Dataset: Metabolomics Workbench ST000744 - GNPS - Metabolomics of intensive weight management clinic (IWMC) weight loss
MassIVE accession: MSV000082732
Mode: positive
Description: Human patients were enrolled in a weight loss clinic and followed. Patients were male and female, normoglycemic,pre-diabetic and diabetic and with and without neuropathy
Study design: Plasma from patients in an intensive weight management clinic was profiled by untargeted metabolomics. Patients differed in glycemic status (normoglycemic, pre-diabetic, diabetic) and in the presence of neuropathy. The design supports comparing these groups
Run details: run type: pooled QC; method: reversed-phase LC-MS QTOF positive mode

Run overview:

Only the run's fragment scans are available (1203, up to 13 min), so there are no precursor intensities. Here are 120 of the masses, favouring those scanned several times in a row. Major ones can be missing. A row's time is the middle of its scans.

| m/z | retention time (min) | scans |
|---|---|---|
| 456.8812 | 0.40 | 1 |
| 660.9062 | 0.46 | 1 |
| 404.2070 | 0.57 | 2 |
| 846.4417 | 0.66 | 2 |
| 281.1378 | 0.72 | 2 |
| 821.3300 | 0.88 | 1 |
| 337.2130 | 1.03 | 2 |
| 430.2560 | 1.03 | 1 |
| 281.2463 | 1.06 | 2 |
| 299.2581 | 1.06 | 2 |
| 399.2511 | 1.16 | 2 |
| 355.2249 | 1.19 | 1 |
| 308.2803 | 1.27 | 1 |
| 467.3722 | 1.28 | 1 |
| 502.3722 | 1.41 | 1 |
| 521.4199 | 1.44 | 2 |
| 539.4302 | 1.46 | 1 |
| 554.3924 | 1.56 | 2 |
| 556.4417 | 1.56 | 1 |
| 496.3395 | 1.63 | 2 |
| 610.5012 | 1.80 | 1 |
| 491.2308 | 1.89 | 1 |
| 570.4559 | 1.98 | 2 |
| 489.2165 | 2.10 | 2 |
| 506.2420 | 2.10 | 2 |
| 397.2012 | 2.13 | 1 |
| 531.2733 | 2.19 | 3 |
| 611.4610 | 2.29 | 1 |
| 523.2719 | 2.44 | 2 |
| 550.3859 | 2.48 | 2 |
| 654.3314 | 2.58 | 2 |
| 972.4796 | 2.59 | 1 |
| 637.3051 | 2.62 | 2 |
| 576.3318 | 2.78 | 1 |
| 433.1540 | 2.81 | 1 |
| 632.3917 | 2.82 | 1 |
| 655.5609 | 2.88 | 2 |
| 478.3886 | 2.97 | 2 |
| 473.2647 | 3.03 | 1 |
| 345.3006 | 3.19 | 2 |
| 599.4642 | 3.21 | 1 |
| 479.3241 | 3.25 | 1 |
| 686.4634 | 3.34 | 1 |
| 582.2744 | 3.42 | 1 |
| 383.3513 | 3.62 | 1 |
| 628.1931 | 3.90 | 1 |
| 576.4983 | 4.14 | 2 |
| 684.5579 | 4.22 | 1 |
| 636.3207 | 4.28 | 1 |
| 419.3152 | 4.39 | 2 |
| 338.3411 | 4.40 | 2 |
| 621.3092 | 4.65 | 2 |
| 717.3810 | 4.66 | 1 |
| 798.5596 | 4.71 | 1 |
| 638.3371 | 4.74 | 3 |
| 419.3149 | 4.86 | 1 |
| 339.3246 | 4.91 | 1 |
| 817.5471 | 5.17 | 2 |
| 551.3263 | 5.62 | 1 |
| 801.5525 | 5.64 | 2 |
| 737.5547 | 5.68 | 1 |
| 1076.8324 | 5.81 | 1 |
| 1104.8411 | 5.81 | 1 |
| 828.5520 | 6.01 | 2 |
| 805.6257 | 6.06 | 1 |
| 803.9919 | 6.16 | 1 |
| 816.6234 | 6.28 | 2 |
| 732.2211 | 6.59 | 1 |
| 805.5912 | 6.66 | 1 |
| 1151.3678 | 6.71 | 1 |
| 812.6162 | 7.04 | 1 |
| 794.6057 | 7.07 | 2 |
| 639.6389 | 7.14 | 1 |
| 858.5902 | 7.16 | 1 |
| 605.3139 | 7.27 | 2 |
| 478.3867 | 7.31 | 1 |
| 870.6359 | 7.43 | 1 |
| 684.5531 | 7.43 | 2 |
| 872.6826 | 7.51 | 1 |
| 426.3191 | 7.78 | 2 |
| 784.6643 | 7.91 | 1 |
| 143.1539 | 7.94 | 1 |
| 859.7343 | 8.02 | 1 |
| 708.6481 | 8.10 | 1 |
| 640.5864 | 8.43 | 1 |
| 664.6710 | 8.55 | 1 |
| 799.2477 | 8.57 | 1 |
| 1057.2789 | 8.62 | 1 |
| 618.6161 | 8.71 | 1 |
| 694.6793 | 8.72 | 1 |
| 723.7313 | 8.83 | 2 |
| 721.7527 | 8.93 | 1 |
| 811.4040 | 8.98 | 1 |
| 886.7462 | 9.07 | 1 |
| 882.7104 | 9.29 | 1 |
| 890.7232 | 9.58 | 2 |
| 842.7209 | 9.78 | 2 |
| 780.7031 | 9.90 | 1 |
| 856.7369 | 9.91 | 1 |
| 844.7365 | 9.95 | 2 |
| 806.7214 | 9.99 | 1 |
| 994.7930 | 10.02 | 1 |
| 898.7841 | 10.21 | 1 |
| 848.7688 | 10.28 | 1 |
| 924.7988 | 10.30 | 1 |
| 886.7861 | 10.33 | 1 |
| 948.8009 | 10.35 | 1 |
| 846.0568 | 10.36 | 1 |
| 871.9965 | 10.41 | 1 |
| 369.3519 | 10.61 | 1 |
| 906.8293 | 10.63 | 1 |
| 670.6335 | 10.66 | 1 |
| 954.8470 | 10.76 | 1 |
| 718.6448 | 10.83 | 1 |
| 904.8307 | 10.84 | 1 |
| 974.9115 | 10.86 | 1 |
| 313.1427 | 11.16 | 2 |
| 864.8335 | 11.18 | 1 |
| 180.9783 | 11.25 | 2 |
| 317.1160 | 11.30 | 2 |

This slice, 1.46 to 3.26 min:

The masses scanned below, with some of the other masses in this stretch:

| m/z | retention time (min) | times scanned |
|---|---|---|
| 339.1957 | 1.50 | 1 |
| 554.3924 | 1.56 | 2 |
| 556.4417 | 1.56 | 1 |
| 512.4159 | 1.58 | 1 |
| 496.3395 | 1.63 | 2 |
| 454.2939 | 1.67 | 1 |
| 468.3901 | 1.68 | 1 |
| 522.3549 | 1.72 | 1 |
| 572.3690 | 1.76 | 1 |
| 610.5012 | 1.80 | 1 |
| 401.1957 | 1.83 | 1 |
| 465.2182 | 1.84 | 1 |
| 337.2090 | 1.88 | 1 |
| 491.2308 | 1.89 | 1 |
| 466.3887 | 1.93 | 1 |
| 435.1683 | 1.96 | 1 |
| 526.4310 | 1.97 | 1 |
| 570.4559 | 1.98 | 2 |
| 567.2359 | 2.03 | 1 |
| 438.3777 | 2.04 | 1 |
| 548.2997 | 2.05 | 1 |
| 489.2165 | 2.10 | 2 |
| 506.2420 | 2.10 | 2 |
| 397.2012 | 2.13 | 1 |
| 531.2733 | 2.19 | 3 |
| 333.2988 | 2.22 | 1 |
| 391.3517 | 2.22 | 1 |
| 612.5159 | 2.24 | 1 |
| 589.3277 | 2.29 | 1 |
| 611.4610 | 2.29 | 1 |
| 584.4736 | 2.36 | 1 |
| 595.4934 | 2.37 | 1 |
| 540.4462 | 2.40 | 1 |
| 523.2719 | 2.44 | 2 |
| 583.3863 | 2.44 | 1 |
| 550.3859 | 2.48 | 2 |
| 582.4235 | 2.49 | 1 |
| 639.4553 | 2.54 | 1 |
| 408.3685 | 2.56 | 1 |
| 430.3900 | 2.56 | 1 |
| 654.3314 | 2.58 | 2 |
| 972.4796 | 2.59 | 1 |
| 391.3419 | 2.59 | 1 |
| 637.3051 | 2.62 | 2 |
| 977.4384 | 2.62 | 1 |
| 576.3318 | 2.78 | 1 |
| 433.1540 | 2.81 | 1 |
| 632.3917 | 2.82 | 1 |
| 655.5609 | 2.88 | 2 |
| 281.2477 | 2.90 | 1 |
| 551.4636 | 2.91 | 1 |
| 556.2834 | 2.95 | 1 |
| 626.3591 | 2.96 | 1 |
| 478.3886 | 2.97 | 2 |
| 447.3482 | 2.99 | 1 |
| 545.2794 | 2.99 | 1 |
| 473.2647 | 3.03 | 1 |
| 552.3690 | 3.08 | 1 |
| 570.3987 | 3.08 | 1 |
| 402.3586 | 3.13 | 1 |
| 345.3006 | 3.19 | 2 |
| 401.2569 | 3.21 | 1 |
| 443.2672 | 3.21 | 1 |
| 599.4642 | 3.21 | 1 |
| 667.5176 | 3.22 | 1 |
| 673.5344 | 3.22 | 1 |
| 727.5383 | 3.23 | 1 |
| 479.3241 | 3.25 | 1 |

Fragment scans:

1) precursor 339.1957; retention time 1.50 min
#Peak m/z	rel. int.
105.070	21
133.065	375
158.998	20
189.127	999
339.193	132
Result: Composition C22H27O3+; not identified further.
Annotated peaks:
133.065 C9H9O+
189.127 C13H17O+
339.193 C22H27O3+ precursor

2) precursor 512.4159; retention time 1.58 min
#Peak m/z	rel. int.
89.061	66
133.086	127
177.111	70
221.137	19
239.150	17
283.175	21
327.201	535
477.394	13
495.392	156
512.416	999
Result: C26H58NO8+; most likely C26H54O8 as [M+NH4]+. No structure assigned. Class: Organooxygen compounds.
Structure candidates for C26H54O8 [M+NH4]+, most likely first:
Dodecylheptaglycol, CCCCCCCCCCCCOCCOCCOCCOCCOCCOCCOCCO (0.18)
CCCCCCCCCCC(C)OCCOCCOCCOCCOCCOCCOCCO (in silico) (0.07)
CCCCCCCC(CCCC)OCCOCCOCCOCCOCCOCCOCCO (0.06)
none of these (0.69)
Annotated peaks:
133.086 C6H13O3+
177.111 C8H17O4+
327.201 C14H31O8+
495.392 C26H55O8+ loss of NH3
512.416 C26H58NO8+ precursor

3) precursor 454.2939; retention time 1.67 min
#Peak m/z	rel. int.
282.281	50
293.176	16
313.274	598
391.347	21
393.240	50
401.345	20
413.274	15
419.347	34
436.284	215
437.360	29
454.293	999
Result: Fragments are those of a lysophosphatidylethanolamine. Mass fits LPE 16:0, C21H44NO7P, as [M+H]+. The spectrum gives chain length, not branching or attachment site.
Annotated peaks:
282.281 C18H36NO+
313.274 C19H37O3+
393.240 C19H38O6P+ loss of C2H7NO
436.284 C21H43NO6P+ loss of H2O
454.293 C21H45NO7P+ precursor

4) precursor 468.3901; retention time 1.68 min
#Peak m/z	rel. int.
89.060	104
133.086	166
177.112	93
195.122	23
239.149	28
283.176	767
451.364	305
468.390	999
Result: C24H54NO7+; most likely C24H50O7 as [M+NH4]+. No structure assigned. Class: Organooxygen compounds.
Structure candidates for C24H50O7 [M+NH4]+, most likely first:
Hexaethylene glycol monododecyl ether, CCCCCCCCCCCCOCCOCCOCCOCCOCCOCCO (0.45)
CCCCCCCCCCC(C)OCCOCCOCCOCCOCCOCCO (in silico) (0.04)
CCCCCCCC(CCCC)OCCOCCOCCOCCOCCOCCO (0.03)
none of these (0.48)
Annotated peaks:
283.176 C12H27O7+
451.364 C24H51O7+ loss of NH3
468.390 C24H54NO7+ precursor

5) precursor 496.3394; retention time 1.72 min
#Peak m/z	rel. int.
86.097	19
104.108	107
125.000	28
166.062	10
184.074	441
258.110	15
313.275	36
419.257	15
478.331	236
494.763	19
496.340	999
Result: lysophosphatidylcholine; LPC 16:0; C24H50NO7P; [M+H]+.
Annotated peaks:
86.097 C5H12N+
104.108 C5H14NO+
125.000 C2H6O4P+
184.074 C5H15NO4P+
313.275 C19H37O3+
478.331 C24H49NO6P+ loss of H2O
496.340 C24H51NO7P+ precursor

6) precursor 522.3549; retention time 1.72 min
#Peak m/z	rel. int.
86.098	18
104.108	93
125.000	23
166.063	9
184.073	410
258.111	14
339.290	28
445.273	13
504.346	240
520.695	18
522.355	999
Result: Fragments are those of a lysophosphatidylcholine. Mass fits LPC 18:1, C26H52NO7P, as [M+H]+. Double-bond position and branching are not determined.
Annotated peaks:
104.108 C5H14NO+
125.000 C2H6O4P+
184.073 C5H15NO4P+
339.290 C21H39O3+
504.346 C26H51NO6P+ loss of H2O
522.355 C26H53NO7P+ precursor

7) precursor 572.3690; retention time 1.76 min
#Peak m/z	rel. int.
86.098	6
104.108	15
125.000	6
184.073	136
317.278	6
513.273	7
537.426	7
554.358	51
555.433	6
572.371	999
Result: lysophosphatidylcholine; LPC 22:4; C30H54NO7P; [M+H]+. The chain is known only by its carbons and double bonds.
Annotated peaks:
104.108 C5H14NO+
125.000 C2H6O4P+
184.073 C5H15NO4P+
554.358 C30H53NO6P+ loss of H2O
572.371 C30H55NO7P+ precursor

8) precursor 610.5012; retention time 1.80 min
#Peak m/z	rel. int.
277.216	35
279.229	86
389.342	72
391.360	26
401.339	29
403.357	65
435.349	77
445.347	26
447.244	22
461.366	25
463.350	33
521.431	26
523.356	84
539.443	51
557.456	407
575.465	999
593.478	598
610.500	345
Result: C36H68NO6+; most likely C36H64O6 as [M+NH4]+. No structure assigned.
Annotated peaks:
389.342 C26H45O2+
403.357 C27H47O2+
435.349 C27H47O4+
539.443 C36H59O3+
557.456 C36H61O4+ loss of 2 H2O + NH3
575.465 C36H63O5+ loss of H2O + NH3
593.478 C36H65O6+ loss of NH3
610.500 C36H68NO6+ precursor

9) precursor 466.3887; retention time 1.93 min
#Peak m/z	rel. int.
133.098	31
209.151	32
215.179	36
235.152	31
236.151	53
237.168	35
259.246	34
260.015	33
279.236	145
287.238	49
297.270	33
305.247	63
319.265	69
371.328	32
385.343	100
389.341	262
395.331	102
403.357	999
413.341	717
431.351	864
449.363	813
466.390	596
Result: Composition C28H52NO4+; not identified further.
Annotated peaks:
305.247 C20H33O2+
319.265 C21H35O2+
389.341 C26H45O2+ loss of C2H7NO2
395.331 C28H43O+
403.357 C27H47O2+ loss of CH5NO2
413.341 C28H45O2+ loss of 2 H2O + NH3
431.351 C28H47O3+ loss of H2O + NH3
449.363 C28H49O4+ loss of NH3
466.390 C28H52NO4+ precursor

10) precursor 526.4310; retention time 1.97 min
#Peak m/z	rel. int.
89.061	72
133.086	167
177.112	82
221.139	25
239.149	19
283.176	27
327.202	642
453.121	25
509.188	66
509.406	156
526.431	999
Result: C27H60NO8+; most likely C27H56O8 as [M+NH4]+. No structure assigned. Class: Organooxygen compounds.
Annotated peaks:
283.176 C12H27O7+
327.202 C14H31O8+
509.406 C27H57O8+ loss of NH3
526.431 C27H60NO8+ precursor

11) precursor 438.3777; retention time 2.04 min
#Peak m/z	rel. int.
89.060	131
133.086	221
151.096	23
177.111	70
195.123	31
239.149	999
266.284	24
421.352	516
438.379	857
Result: C23H52NO6+; most likely C23H48O6 as [M+NH4]+. No structure assigned. Class: Organooxygen compounds.
Structure candidates for C23H48O6 [M+NH4]+, most likely first:
2-[2-[2-[2-(2-tridecoxyethoxy)ethoxy]ethoxy]ethoxy]ethanol, CCCCCCCCCCCCCOCCOCCOCCOCCOCCO (0.20)
CCCCCCCCCCCC(C)OCCOCCOCCOCCOCCO (in silico) (0.08)
CC(C)CC(C)CCCC(C)CCOCCOCCOCCOCCOCCO (0.03)
none of these (0.69)
Annotated peaks:
239.149 C10H23O6+
421.352 C23H49O6+ loss of NH3
438.379 C23H52NO6+ precursor

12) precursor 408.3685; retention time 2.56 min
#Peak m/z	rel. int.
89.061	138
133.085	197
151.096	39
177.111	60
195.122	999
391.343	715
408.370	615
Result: [M+NH4]+ of C22H46O5; a weak lead is 2-[2-[2-(2-tetradecoxyethoxy)ethoxy]ethoxy]ethanol, CCCCCCCCCCCCCCOCCOCCOCCOCCO or something close to it. Class: Organooxygen compounds.
Annotated peaks:
195.122 C8H19O5+
391.343 C22H47O5+ loss of NH3
408.370 C22H50NO5+ precursor

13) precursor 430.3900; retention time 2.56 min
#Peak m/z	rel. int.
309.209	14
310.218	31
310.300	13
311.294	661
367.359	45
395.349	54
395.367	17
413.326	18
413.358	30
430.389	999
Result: Formula candidates: C25H52NO4+, score 0.55. If C25H52NO4+: assigned product ions: 367.359 C24H47O2+, 311.294 C20H39O2+.

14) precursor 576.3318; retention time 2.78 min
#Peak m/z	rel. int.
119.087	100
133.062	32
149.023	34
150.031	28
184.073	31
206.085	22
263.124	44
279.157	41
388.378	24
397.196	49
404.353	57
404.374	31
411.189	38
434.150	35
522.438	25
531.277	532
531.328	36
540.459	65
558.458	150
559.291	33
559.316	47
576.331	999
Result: Losses from the precursor: C2H7N to 531.277. Small ions: 119.087 C9H11+.

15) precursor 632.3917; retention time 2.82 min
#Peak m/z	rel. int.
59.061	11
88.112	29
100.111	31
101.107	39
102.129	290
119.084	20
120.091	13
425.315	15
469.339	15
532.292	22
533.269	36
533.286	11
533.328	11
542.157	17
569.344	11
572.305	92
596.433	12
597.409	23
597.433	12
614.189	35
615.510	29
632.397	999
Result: Small ions: 102.129 C6H16N+, 101.107 C5H13N2+, 100.111 C6H14N+, 88.112 C5H14N+.

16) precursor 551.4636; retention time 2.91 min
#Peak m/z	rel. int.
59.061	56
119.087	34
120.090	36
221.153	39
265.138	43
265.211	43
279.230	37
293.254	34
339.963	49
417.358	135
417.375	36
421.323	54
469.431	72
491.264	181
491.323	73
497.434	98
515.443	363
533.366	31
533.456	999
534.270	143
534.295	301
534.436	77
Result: Losses from the precursor: H2O to 533.456, 2 H2O to 515.443. Small ions: 59.061 C2H7N2+.

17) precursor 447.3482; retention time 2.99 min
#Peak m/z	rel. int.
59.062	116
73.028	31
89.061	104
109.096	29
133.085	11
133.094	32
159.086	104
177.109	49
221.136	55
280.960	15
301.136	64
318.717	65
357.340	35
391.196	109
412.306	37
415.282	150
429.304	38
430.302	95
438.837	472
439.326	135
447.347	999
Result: Small ions: 89.061 C4H9O2+, 73.028 C3H5O2+. Often a marker: 89.061 (polyethylene glycol unit); isomers are possible.

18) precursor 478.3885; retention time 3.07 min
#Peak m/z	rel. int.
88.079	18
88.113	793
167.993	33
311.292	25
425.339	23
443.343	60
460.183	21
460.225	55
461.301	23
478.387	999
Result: Composition C29H52NO4+; not identified further. This scan alone may not settle the call.
Annotated peaks:
88.113 C5H14N+
478.387 C29H52NO4+ precursor

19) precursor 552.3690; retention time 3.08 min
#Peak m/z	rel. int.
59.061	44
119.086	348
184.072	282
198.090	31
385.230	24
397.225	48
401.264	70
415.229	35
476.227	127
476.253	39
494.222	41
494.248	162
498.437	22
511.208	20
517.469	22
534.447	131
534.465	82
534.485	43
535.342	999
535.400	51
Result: Losses from the precursor: NH3 to 535.342. Small ions: 119.086 C9H11+.

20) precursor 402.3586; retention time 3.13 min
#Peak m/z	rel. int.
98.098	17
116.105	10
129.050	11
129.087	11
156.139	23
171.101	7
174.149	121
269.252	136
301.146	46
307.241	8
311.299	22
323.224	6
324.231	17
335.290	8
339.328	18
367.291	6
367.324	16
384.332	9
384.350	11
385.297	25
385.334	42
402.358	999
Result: Best ion formula, uncertain: C23H48NO4+. This scan alone may not settle the call.

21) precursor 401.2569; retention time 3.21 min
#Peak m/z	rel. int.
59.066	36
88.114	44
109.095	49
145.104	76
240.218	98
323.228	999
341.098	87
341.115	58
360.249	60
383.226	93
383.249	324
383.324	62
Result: Formula candidates: C19H37N4O3S+, score 0.12.

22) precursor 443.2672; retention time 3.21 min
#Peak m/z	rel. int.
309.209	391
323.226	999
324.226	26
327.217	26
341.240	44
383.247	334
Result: Formula candidates: C21H39N4O4S+, score 0.08. Losses from the precursor: C2H4O2 to 383.247.

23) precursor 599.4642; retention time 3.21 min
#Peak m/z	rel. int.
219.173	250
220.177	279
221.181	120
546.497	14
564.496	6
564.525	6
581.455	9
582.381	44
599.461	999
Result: Best ion formula, uncertain: C36H64NaO5+. Another ion of the same compound would help confirm this.

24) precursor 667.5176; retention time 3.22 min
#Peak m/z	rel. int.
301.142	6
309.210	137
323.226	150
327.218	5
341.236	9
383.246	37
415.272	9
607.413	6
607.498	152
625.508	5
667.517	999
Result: Formula candidates: C36H77O6P2+, score 0.22. Losses from the precursor: C2H4O2 to 607.498.

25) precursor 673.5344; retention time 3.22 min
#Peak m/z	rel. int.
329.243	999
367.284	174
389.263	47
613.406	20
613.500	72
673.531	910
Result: Formula candidates: C37H73N2O8+, score 0.15.

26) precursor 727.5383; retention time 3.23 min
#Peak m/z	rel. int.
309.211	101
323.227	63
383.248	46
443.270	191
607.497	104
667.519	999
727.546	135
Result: Formula candidates: C38H81O8P2+, score 0.21. Losses from the precursor: C2H4O2 to 667.519.

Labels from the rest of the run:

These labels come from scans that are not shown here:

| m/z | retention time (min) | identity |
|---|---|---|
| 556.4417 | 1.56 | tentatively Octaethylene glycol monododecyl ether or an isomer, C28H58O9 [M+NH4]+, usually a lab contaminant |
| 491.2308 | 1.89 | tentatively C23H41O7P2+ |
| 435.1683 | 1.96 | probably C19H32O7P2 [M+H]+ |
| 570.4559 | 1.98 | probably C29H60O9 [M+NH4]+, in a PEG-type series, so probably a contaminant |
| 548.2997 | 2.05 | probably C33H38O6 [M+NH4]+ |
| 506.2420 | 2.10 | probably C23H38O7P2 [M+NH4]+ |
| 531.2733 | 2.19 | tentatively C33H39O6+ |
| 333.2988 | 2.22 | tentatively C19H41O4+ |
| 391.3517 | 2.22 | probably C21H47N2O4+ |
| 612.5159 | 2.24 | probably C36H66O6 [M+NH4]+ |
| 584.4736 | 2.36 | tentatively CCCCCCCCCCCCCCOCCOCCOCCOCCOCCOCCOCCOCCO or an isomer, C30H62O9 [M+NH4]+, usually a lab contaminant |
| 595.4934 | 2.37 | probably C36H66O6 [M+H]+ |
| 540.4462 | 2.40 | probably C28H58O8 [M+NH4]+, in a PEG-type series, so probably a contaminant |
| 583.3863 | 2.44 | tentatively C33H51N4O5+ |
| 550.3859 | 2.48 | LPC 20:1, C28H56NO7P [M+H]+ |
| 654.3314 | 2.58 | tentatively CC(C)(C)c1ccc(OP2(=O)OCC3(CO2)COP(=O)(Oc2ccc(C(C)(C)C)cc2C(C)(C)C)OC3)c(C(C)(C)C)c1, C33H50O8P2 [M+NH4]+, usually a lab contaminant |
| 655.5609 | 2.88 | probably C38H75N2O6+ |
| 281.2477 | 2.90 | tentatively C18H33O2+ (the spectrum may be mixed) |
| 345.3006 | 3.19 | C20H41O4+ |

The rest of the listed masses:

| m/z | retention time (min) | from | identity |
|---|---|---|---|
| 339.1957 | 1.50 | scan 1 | C22H27O3+ |
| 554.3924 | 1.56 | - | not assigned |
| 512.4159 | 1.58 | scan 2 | probably C26H54O8 [M+NH4]+, in a PEG-type series, so probably a contaminant |
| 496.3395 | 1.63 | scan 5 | LPC 16:0, C24H50NO7P [M+H]+ |
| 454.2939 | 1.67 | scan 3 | LPE 16:0, C21H44NO7P [M+H]+ |
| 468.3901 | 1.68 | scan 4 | probably C24H50O7 [M+NH4]+, in a PEG-type series, so probably a contaminant |
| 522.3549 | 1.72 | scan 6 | LPC 18:1, C26H52NO7P [M+H]+ |
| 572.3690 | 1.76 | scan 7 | LPC 22:4, C30H54NO7P [M+H]+ |
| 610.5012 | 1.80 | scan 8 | probably C36H64O6 [M+NH4]+ |
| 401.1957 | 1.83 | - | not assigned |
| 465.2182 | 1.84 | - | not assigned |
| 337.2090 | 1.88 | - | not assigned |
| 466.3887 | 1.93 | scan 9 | C28H52NO4+ |
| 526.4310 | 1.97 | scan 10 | probably C27H56O8 [M+NH4]+, in a PEG-type series, so probably a contaminant |
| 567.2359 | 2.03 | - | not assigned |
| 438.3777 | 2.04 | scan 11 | probably C23H48O6 [M+NH4]+, in a PEG-type series, so probably a contaminant |
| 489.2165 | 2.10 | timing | probably [M+H]+ of the molecule that gives 506.2420 (C23H38O7P2) |
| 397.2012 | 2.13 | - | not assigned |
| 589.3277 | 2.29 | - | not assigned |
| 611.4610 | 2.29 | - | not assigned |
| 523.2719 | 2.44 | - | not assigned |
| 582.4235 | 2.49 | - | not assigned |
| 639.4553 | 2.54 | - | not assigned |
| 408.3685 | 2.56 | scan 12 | tentatively 2-[2-[2-(2-tetradecoxyethoxy)ethoxy]ethoxy]ethanol or an isomer, C22H46O5 [M+NH4]+, usually a lab contaminant |
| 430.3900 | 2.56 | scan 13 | not assigned |
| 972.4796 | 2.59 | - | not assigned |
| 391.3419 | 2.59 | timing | probably [M+H]+ of the molecule that gives 408.3685 (C22H46O5), usually a lab contaminant |
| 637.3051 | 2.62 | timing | probably [M+H]+ of the molecule that gives 654.3314 (C33H50O8P2), usually a lab contaminant |
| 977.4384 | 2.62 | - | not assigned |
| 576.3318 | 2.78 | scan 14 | not assigned |
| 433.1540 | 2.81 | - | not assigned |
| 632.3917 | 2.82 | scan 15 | not assigned |
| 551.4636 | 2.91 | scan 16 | not assigned |
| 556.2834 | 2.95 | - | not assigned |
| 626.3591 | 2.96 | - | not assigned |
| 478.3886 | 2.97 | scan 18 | probably C29H52NO4+ |
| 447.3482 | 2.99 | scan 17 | not assigned |
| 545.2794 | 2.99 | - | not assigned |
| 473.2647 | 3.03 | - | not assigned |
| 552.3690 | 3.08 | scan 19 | not assigned |
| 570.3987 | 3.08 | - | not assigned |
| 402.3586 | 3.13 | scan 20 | tentatively C23H48NO4+ |
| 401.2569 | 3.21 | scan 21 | not assigned |
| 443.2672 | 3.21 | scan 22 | not assigned |
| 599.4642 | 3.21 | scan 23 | tentatively C36H64NaO5+ |
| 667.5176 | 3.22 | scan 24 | not assigned |
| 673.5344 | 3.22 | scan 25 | not assigned |
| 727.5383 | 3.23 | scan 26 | not assigned |
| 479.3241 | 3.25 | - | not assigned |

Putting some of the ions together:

- At 2.10 min, 2 masses probably come from one molecule, C23H38O7P2: 506.2420 [M+NH4]+ and 489.2165 [M+H]+.
- At 2.56 min, 2 masses probably come from one molecule, tentatively 2-[2-[2-(2-tetradecoxyethoxy)ethoxy]ethoxy]ethanol or an isomer (C22H46O5), usually a lab contaminant: 408.3685 [M+NH4]+ and 391.3419 [M+H]+.
- At 2.58 min, 2 masses probably come from one molecule, tentatively CC(C)(C)c1ccc(OP2(=O)OCC3(CO2)COP(=O)(Oc2ccc(C(C)(C)C)cc2C(C)(C)C)OC3)c(C(C)(C)C)c1 (C33H50O8P2), usually a lab contaminant: 654.3314 [M+NH4]+ and 637.3051 [M+H]+.